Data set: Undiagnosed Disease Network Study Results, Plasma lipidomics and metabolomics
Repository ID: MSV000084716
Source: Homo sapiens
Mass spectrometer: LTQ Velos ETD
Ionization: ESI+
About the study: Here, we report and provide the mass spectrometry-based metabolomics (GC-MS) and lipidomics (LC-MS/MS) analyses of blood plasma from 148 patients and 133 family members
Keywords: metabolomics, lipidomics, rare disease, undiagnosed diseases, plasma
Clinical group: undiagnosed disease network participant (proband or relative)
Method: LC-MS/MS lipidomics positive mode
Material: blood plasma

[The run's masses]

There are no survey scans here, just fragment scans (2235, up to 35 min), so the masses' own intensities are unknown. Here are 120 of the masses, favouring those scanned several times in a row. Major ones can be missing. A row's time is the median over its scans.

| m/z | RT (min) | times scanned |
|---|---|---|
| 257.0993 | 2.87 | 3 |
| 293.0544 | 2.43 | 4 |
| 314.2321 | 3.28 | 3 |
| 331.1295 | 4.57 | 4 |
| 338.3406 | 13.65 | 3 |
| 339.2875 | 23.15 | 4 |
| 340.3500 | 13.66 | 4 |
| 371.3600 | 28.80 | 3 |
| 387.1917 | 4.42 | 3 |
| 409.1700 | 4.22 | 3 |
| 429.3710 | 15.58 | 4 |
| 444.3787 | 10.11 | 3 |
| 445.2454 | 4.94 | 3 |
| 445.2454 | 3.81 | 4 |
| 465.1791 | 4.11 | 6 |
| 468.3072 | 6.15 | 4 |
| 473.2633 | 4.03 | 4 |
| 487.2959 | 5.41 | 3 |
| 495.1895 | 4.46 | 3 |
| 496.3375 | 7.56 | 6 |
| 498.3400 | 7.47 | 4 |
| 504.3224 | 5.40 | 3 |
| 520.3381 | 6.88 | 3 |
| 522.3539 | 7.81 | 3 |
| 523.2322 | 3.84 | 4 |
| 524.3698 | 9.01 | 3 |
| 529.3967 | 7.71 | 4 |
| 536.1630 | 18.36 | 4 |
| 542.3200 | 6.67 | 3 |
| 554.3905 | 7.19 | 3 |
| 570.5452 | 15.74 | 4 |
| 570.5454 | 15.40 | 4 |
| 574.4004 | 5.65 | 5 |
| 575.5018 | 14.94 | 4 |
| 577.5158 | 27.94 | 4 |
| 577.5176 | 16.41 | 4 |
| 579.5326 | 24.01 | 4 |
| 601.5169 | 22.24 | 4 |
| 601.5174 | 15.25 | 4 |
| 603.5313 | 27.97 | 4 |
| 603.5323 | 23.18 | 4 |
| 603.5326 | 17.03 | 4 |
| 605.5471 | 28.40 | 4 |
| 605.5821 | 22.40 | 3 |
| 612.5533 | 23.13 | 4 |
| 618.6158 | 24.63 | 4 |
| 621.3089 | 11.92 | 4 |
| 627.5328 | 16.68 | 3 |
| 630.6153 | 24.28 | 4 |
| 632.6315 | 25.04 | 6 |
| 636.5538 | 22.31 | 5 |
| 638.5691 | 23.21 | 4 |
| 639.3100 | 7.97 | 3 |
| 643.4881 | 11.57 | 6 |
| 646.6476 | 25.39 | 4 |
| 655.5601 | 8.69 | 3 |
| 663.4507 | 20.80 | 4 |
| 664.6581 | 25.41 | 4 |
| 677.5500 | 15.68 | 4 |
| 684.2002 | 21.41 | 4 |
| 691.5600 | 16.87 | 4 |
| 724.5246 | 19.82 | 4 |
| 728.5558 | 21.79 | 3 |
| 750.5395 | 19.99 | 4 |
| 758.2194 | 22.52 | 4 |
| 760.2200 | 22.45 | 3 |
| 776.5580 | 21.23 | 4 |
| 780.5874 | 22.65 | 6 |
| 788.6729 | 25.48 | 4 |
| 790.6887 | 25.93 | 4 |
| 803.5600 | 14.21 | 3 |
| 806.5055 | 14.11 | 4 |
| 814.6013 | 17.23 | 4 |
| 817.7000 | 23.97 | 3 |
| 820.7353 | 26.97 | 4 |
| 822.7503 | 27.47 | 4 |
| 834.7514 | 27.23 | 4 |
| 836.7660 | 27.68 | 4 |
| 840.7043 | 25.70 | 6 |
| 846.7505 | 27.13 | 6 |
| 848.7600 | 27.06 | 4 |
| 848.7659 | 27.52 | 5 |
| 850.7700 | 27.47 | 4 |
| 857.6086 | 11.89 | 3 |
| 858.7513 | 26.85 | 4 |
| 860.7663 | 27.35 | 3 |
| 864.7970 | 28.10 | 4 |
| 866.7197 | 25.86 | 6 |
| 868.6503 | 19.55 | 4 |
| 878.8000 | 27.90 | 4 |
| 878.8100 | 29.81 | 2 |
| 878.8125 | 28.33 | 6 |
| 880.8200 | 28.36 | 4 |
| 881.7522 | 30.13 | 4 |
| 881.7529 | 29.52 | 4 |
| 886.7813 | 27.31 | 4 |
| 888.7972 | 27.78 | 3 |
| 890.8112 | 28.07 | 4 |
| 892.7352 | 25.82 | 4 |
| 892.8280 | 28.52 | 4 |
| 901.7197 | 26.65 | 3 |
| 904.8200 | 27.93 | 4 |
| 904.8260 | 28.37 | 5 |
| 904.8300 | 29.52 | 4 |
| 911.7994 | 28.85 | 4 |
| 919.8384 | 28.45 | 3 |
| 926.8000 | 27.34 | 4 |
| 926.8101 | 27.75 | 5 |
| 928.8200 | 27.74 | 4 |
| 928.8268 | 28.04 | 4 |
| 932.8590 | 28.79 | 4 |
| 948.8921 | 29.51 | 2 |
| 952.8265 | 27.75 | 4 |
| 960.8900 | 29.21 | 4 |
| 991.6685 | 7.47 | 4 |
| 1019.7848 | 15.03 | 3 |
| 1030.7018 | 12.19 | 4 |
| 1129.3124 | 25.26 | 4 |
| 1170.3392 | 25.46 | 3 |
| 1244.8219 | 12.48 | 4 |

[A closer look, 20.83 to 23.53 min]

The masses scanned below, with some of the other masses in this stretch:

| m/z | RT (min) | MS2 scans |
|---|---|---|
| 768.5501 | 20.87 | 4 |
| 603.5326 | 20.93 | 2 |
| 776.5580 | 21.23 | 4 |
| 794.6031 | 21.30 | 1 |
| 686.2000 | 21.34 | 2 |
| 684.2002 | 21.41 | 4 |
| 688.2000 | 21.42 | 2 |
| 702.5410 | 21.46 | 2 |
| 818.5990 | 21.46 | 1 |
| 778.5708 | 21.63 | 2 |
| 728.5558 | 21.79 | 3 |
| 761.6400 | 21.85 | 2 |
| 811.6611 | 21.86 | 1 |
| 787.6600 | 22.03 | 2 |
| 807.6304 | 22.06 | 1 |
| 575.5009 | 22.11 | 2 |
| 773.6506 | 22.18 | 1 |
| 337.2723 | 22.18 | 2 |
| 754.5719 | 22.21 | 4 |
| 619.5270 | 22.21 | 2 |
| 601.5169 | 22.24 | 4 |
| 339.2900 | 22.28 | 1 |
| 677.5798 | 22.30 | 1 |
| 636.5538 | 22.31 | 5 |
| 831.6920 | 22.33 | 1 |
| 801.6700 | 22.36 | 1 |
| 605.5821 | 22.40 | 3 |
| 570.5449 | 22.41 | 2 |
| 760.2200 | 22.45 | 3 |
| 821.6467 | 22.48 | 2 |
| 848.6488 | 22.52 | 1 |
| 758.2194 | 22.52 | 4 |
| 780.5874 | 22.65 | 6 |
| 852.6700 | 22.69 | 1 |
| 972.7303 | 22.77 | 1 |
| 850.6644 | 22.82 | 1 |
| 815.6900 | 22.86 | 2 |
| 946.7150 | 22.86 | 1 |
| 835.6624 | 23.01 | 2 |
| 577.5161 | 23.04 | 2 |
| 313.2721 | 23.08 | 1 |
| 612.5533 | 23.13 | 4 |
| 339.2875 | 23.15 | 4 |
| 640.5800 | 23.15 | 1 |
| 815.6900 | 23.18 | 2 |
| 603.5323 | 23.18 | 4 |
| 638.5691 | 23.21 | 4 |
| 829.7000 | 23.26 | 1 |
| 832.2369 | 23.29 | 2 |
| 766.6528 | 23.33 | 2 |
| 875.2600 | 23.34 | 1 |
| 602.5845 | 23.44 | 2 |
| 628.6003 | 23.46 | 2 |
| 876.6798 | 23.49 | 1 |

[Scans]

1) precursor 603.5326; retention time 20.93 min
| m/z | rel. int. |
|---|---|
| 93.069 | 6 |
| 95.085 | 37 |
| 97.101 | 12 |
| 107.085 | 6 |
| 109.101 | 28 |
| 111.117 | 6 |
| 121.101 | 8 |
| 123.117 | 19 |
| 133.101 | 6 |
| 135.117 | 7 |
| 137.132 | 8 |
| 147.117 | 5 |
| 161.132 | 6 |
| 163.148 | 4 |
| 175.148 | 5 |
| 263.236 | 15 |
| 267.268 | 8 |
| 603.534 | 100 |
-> Ion C39H71O4+, likely [M+H-H2O]+ of C39H72O5; structure open. (p = 0.92). Likely class: Glycerolipids.
Fragment ions:
- 93.069 C7H9+
- 95.085 C7H11+
- 97.101 C7H13+
- 107.085 C8H11+
- 109.101 C8H13+
- 111.117 C8H15+
- 121.101 C9H13+
- 123.117 C9H15+
- 133.101 C10H13+
- 135.117 C10H15+
- 137.132 C10H17+
- 147.117 C11H15+
- 161.132 C12H17+
- 163.148 C12H19+
- 175.148 C13H19+
- 263.236 C18H31O+
- 267.268 C18H35O+
- 603.534 C39H71O4+ precursor

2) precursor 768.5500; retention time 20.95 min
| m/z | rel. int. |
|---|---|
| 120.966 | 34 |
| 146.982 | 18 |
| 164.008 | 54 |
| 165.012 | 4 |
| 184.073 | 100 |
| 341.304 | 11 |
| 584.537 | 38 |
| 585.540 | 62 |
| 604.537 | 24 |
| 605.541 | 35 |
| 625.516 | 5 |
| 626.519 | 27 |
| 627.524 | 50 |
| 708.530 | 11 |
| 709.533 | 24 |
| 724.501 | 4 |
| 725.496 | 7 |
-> The ion is C43H79NO8P+. (p = 0.92).
Fragment ions:
- 184.073 C5H15NO4P+
- 341.304 C21H41O3+
- 584.537 C39H70NO2+
- 708.530 C41H75NO6P+ (loss of C2H4O2)

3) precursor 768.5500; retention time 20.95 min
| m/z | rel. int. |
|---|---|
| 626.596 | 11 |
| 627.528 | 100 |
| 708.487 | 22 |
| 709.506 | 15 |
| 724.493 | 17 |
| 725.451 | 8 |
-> Probably PE 38:4, C43H78NO8P, as [M+H]+. (p = 0.87).
Fragment ions:
- 709.506 C40H72NO7P+•
- 724.493 C40H71NO8P+ (loss of C3H8)

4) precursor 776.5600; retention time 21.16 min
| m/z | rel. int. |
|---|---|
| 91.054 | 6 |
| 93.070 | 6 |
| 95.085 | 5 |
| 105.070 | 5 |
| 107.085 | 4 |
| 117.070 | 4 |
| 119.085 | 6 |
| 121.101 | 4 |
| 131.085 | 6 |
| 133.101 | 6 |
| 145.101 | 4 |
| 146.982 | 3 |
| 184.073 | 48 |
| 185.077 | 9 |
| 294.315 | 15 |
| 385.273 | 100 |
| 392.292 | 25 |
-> The ion is C45H79NO7P+. (p = 1.00). Likely class: Glycerophospholipids.
Fragment ions:
- 91.054 C7H7+
- 93.070 C7H9+
- 95.085 C7H11+
- 105.070 C8H9+
- 107.085 C8H11+
- 117.070 C9H9+
- 119.085 C9H11+
- 131.085 C10H11+
- 133.101 C10H13+
- 145.101 C11H13+
- 184.073 C5H15NO4P+
- 294.315 C20H40N+
- 385.273 C25H37O3+

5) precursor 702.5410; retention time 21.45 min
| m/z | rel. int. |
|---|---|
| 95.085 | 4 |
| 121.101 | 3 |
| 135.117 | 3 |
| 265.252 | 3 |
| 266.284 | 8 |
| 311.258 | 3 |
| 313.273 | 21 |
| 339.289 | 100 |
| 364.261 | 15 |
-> Ion C39H77NO7P+, likely [M+H]+ of C39H76NO7P; structure open. (p = 0.99). Likely class: Glycerophospholipids.
Fragment ions:
- 266.284 C18H36N+
- 313.273 C19H37O3+
- 339.289 C21H39O3+

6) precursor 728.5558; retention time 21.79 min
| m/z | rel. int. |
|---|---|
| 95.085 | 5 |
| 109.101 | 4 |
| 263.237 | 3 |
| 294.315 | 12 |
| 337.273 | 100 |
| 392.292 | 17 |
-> The ion is C41H79NO7P+. (p = 1.00). Likely class: Glycerophospholipids.
Fragment ions:
- 95.085 C7H11+
- 109.101 C8H13+
- 294.315 C20H40N+
- 337.273 C21H37O3+

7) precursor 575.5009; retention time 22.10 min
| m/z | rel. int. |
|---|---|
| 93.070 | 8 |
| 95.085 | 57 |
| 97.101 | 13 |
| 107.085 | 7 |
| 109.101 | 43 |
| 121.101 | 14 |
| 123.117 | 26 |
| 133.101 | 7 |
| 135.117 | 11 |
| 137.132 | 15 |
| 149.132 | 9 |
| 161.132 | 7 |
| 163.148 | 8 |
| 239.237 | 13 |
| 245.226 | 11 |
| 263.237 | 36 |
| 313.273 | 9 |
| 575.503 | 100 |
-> The ion is C37H67O4+. (p = 0.99).
Fragment ions:
- 93.070 C7H9+
- 95.085 C7H11+
- 97.101 C7H13+
- 107.085 C8H11+
- 109.101 C8H13+
- 121.101 C9H13+
- 123.117 C9H15+
- 133.101 C10H13+
- 135.117 C10H15+
- 137.132 C10H17+
- 149.132 C11H17+
- 161.132 C12H17+
- 163.148 C12H19+
- 239.237 C16H31O+
- 245.226 C18H29+
- 263.237 C18H31O+
- 313.273 C19H37O3+
- 575.503 C37H67O4+ precursor

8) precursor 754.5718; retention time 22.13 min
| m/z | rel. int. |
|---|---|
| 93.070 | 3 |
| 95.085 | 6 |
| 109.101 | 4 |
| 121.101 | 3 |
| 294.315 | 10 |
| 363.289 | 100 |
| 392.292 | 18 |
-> The ion is C43H81NO7P+. (p = 1.00). Likely class: Glycerophospholipids.
Fragment ions:
- 95.085 C7H11+
- 294.315 C20H40N+
- 363.289 C23H39O3+

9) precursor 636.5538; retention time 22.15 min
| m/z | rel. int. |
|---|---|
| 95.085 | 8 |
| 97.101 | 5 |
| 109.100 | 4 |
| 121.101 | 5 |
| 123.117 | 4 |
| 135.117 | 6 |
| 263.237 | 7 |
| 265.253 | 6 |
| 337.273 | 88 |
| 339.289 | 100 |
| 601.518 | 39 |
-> Fragments are those of a diacylglycerol. Mass fits DG 18:1_18:2, C39H70O5, as [M+NH4]+. Chain lengths come from the fragments; sn-positions and double-bond positions are open.
Fragment ions:
- 95.085 C7H11+
- 97.101 C7H13+
- 121.101 C9H13+
- 135.117 C10H15+
- 263.237 C18H31O+
- 265.253 C18H33O+
- 337.273 C21H37O3+
- 339.289 C21H39O3+
- 601.518 C39H69O4+ (loss of H2O + NH3)

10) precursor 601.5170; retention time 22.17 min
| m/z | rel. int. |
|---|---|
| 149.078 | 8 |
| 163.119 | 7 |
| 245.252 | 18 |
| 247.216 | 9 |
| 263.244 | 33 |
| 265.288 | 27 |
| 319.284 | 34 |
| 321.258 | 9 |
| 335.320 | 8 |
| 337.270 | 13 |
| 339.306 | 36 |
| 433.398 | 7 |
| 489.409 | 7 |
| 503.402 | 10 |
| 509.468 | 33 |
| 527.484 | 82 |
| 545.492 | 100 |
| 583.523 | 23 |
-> The ion is C39H69O4+. Another ion of the same compound would help confirm this. (p = 0.91).
Fragment ions:
- 265.288 C19H37+
- 319.284 C18H39O4+
- 321.258 C24H33+
- 509.468 C36H61O+ (loss of C3H8O3)
- 527.484 C36H63O2+ (loss of C3H6O2)
- 545.492 C36H65O3+ (loss of C3H4O)

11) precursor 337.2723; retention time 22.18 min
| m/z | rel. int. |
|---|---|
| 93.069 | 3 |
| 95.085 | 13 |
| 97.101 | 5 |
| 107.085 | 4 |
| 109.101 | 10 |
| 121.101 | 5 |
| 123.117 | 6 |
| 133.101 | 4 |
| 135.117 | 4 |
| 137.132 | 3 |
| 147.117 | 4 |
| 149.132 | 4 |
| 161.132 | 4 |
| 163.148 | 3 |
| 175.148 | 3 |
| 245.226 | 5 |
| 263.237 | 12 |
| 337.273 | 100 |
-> The ion is C21H37O3+. (p = 1.00).
Fragment ions:
- 93.069 C7H9+
- 95.085 C7H11+
- 97.101 C7H13+
- 107.085 C8H11+
- 109.101 C8H13+
- 121.101 C9H13+
- 123.117 C9H15+
- 133.101 C10H13+
- 135.117 C10H15+
- 137.132 C10H17+
- 147.117 C11H15+
- 149.132 C11H17+
- 161.132 C12H17+
- 163.148 C12H19+
- 175.148 C13H19+
- 245.226 C18H29+ (loss of C3H8O3)
- 263.237 C18H31O+ (loss of C3H6O2)
- 337.273 C21H37O3+ precursor

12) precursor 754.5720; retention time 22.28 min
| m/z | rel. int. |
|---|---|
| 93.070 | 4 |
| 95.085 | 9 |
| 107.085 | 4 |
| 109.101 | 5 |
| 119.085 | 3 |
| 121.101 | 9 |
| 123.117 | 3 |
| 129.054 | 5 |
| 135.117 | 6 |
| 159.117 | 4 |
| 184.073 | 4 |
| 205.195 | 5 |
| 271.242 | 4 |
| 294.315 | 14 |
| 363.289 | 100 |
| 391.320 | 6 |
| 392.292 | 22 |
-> The ion is C43H81NO7P+. (p = 1.00). Likely class: Glycerophospholipids.
Fragment ions:
- 93.070 C7H9+
- 95.085 C7H11+
- 107.085 C8H11+
- 109.101 C8H13+
- 121.101 C9H13+
- 129.054 C6H9O3+
- 135.117 C10H15+
- 184.073 C5H15NO4P+
- 205.195 C15H25+
- 271.242 C20H31+
- 294.315 C20H40N+
- 363.289 C23H39O3+
- 391.320 C25H43O3+

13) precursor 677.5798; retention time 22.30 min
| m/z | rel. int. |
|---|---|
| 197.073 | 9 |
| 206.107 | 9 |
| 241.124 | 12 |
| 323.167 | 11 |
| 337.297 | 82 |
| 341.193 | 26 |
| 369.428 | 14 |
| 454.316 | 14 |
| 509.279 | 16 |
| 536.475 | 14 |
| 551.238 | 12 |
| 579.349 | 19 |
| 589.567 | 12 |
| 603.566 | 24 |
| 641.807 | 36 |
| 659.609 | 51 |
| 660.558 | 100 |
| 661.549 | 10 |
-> The ion is C41H77N2O5+. Another ion of the same compound would help confirm this.

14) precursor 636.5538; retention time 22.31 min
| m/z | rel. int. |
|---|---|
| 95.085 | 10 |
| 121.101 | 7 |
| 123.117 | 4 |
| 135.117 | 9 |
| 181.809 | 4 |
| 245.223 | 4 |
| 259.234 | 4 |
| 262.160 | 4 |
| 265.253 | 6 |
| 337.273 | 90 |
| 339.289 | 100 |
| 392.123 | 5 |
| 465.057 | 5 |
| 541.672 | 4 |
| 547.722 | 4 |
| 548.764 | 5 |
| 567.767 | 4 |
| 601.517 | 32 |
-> Lipid: DG 18:1_18:2 (C39H70O5, [M+NH4]+).
Fragment ions:
- 95.085 C7H11+
- 121.101 C9H13+
- 123.117 C9H15+
- 135.117 C10H15+
- 265.253 C18H33O+
- 337.273 C21H37O3+
- 339.289 C21H39O3+
- 601.517 C39H69O4+ (loss of H2O + NH3)

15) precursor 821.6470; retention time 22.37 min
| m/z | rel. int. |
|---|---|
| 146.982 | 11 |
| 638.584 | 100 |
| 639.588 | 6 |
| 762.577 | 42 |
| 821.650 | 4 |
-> Ion C46H91N2NaO6P+, likely [M+Na]+ of C46H91N2O6P; structure open. (p = 0.99). Likely class: Sphingolipids.
Fragment ions:
- 146.982 C2H5NaO4P+
- 762.577 C43H82NNaO6P+ (loss of C3H9N)
- 821.650 C46H91N2NaO6P+ precursor

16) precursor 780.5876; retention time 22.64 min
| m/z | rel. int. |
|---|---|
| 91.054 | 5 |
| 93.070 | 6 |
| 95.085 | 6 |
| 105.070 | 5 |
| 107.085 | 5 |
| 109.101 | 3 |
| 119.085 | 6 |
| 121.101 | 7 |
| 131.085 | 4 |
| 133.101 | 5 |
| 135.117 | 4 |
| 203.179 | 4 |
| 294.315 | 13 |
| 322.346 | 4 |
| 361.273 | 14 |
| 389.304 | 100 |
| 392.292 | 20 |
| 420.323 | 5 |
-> The ion is C45H83NO7P+. (p = 1.00).
Fragment ions:
- 91.054 C7H7+
- 93.070 C7H9+
- 95.085 C7H11+
- 105.070 C8H9+
- 107.085 C8H11+
- 119.085 C9H11+
- 121.101 C9H13+
- 133.101 C10H13+
- 135.117 C10H15+
- 203.179 C15H23+
- 294.315 C20H40N+
- 361.273 C23H37O3+
- 389.304 C25H41O3+

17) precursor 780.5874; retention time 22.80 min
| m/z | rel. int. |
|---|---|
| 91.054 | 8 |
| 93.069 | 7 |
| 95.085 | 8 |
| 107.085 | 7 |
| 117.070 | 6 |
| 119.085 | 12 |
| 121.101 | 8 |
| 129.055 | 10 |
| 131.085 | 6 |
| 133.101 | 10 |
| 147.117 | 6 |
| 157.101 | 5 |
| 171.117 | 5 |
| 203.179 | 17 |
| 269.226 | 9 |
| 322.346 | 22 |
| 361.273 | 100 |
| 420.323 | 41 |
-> The ion is C45H83NO7P+. (p = 1.00). Likely class: Glycerophospholipids.
Fragment ions:
- 91.054 C7H7+
- 93.069 C7H9+
- 95.085 C7H11+
- 107.085 C8H11+
- 117.070 C9H9+
- 119.085 C9H11+
- 121.101 C9H13+
- 129.055 C6H9O3+
- 131.085 C10H11+
- 133.101 C10H13+
- 147.117 C11H15+
- 157.101 C12H13+
- 171.117 C13H15+
- 203.179 C15H23+
- 269.226 C20H29+
- 322.346 C22H44N+
- 361.273 C23H37O3+

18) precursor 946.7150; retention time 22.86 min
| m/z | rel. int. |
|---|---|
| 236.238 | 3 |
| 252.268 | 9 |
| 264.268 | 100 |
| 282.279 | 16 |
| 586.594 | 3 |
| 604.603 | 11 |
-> Ion C52H100NO13+, likely [M+H]+ of C52H99NO13; structure open. (p = 0.99). Likely class: Sphingolipids.
Fragment ions:
- 252.268 C17H34N+
- 264.268 C18H34N+
- 282.279 C18H36NO+
- 604.603 C40H78NO2+

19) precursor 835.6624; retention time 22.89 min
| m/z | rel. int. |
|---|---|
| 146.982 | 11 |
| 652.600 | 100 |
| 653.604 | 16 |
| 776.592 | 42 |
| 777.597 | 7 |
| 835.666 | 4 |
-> Lipid SM 42:2;O2 (C47H93N2O6P, [M+Na]+); chains and positions are not fixed. (p = 0.93).
Fragment ions:
- 146.982 C2H5NaO4P+
- 776.592 C44H84NNaO6P+ (loss of C3H9N)
- 835.666 C47H93N2NaO6P+ precursor

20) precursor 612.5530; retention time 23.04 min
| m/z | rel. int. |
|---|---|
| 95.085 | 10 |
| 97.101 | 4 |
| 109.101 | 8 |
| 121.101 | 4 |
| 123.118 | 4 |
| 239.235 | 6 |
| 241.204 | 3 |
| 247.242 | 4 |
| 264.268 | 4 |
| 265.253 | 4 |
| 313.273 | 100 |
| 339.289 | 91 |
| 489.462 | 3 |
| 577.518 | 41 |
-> diacylglycerol; DG 16:0_18:1; C37H70O5; [M+NH4]+.
Fragment ions:
- 95.085 C7H11+
- 109.101 C8H13+
- 121.101 C9H13+
- 239.235 C16H31O+
- 264.268 C18H34N+
- 265.253 C18H33O+
- 313.273 C19H37O3+
- 339.289 C21H39O3+
- 577.518 C37H69O4+ (loss of H2O + NH3)

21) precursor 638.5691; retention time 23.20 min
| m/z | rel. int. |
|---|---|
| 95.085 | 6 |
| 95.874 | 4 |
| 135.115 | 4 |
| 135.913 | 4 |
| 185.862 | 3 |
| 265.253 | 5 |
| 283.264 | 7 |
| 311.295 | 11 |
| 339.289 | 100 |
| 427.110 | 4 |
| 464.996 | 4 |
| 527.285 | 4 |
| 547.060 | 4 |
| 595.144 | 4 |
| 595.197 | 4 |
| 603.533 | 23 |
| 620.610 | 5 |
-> Fragments are those of a diacylglycerol. Mass fits DG 18:1_18:1, C39H72O5, as [M+NH4]+.
Fragment ions:
- 95.085 C7H11+
- 265.253 C18H33O+
- 283.264 C18H35O2+
- 311.295 C20H39O2+
- 339.289 C21H39O3+
- 603.533 C39H71O4+ (loss of H2O + NH3)

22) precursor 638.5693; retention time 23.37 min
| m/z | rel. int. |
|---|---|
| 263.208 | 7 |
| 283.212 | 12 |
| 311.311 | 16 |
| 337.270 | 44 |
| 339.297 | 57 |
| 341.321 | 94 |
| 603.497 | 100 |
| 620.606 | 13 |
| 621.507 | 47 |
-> Tentative composition C39H76NO5+. Much of the strong signal is not assigned to this ion.

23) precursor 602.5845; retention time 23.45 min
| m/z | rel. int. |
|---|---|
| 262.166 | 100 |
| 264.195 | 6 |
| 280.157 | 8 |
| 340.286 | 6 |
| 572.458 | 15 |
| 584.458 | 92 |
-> The ion is C40H76NO2+. A better scan would help confirm this. Much of the strong signal is not assigned to this ion.

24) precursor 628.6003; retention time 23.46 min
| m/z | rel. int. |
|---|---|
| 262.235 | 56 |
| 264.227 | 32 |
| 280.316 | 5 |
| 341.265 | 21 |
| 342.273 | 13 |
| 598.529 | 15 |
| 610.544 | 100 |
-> The ion is C42H78NO2+. A better scan would help confirm this. Much of the strong signal is not assigned to this ion.

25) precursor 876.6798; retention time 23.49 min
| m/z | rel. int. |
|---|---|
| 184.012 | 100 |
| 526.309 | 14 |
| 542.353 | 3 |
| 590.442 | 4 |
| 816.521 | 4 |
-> Tentative composition C52H95NO7P+. A better scan would help confirm this. (p = 0.78)

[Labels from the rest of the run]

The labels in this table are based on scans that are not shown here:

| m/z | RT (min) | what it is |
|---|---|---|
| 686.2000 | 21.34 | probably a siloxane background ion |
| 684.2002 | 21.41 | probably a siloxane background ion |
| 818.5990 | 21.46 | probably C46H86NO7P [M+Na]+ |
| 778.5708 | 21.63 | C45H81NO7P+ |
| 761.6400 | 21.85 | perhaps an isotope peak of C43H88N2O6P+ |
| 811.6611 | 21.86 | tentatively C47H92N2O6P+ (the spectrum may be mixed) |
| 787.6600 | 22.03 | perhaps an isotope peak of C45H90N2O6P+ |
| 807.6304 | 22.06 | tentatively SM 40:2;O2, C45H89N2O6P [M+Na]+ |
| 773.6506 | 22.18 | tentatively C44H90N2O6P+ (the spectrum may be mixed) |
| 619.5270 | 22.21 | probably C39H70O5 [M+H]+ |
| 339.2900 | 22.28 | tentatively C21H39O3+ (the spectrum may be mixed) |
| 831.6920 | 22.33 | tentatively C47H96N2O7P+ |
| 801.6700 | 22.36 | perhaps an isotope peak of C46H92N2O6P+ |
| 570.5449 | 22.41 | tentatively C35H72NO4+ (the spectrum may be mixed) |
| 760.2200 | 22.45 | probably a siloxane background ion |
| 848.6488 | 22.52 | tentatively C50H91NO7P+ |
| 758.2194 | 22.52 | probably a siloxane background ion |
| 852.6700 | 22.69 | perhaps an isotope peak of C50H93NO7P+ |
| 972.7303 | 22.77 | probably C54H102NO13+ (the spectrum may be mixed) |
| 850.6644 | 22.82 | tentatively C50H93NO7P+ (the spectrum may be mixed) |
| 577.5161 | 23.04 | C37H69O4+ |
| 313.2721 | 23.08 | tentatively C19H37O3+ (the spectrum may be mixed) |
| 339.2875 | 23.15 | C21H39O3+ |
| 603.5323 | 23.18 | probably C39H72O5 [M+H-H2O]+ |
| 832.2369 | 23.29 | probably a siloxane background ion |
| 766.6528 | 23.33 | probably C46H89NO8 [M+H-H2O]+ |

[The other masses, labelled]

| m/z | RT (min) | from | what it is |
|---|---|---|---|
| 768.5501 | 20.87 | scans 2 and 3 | likely PE 38:4, C43H78NO8P [M+H]+ |
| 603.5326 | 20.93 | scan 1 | probably C39H72O5 [M+H-H2O]+ |
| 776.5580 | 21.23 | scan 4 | C45H79NO7P+ |
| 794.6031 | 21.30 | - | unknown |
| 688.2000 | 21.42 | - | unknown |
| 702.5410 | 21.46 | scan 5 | probably C39H76NO7P [M+H]+ |
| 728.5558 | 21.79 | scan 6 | C41H79NO7P+ |
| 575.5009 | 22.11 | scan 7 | C37H67O4+ |
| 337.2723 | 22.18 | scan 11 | C21H37O3+ |
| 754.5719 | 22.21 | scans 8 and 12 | C43H81NO7P+ |
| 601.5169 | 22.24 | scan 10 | probably C39H69O4+ |
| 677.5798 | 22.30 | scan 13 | probably C41H77N2O5+ |
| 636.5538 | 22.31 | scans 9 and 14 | DG 18:1_18:2, C39H70O5 [M+NH4]+ |
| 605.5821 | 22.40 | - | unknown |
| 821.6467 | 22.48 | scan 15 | probably C46H91N2O6P [M+Na]+ |
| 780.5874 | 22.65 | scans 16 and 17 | C45H83NO7P+ |
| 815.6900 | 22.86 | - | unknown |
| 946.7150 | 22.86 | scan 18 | probably C52H99NO13 [M+H]+ |
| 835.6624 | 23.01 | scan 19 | SM 42:2;O2, C47H93N2O6P [M+Na]+ |
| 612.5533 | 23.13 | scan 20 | DG 16:0_18:1, C37H70O5 [M+NH4]+ |
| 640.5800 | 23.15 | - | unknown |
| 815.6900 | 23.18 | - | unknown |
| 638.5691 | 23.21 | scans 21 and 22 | DG 18:1_18:1, C39H72O5 [M+NH4]+ |
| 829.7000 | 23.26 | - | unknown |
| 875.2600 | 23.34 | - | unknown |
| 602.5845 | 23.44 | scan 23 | probably C40H76NO2+ (the spectrum may be mixed) |
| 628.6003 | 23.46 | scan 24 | probably C42H78NO2+ (the spectrum may be mixed) |
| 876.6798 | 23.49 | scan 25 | tentatively C52H95NO7P+ |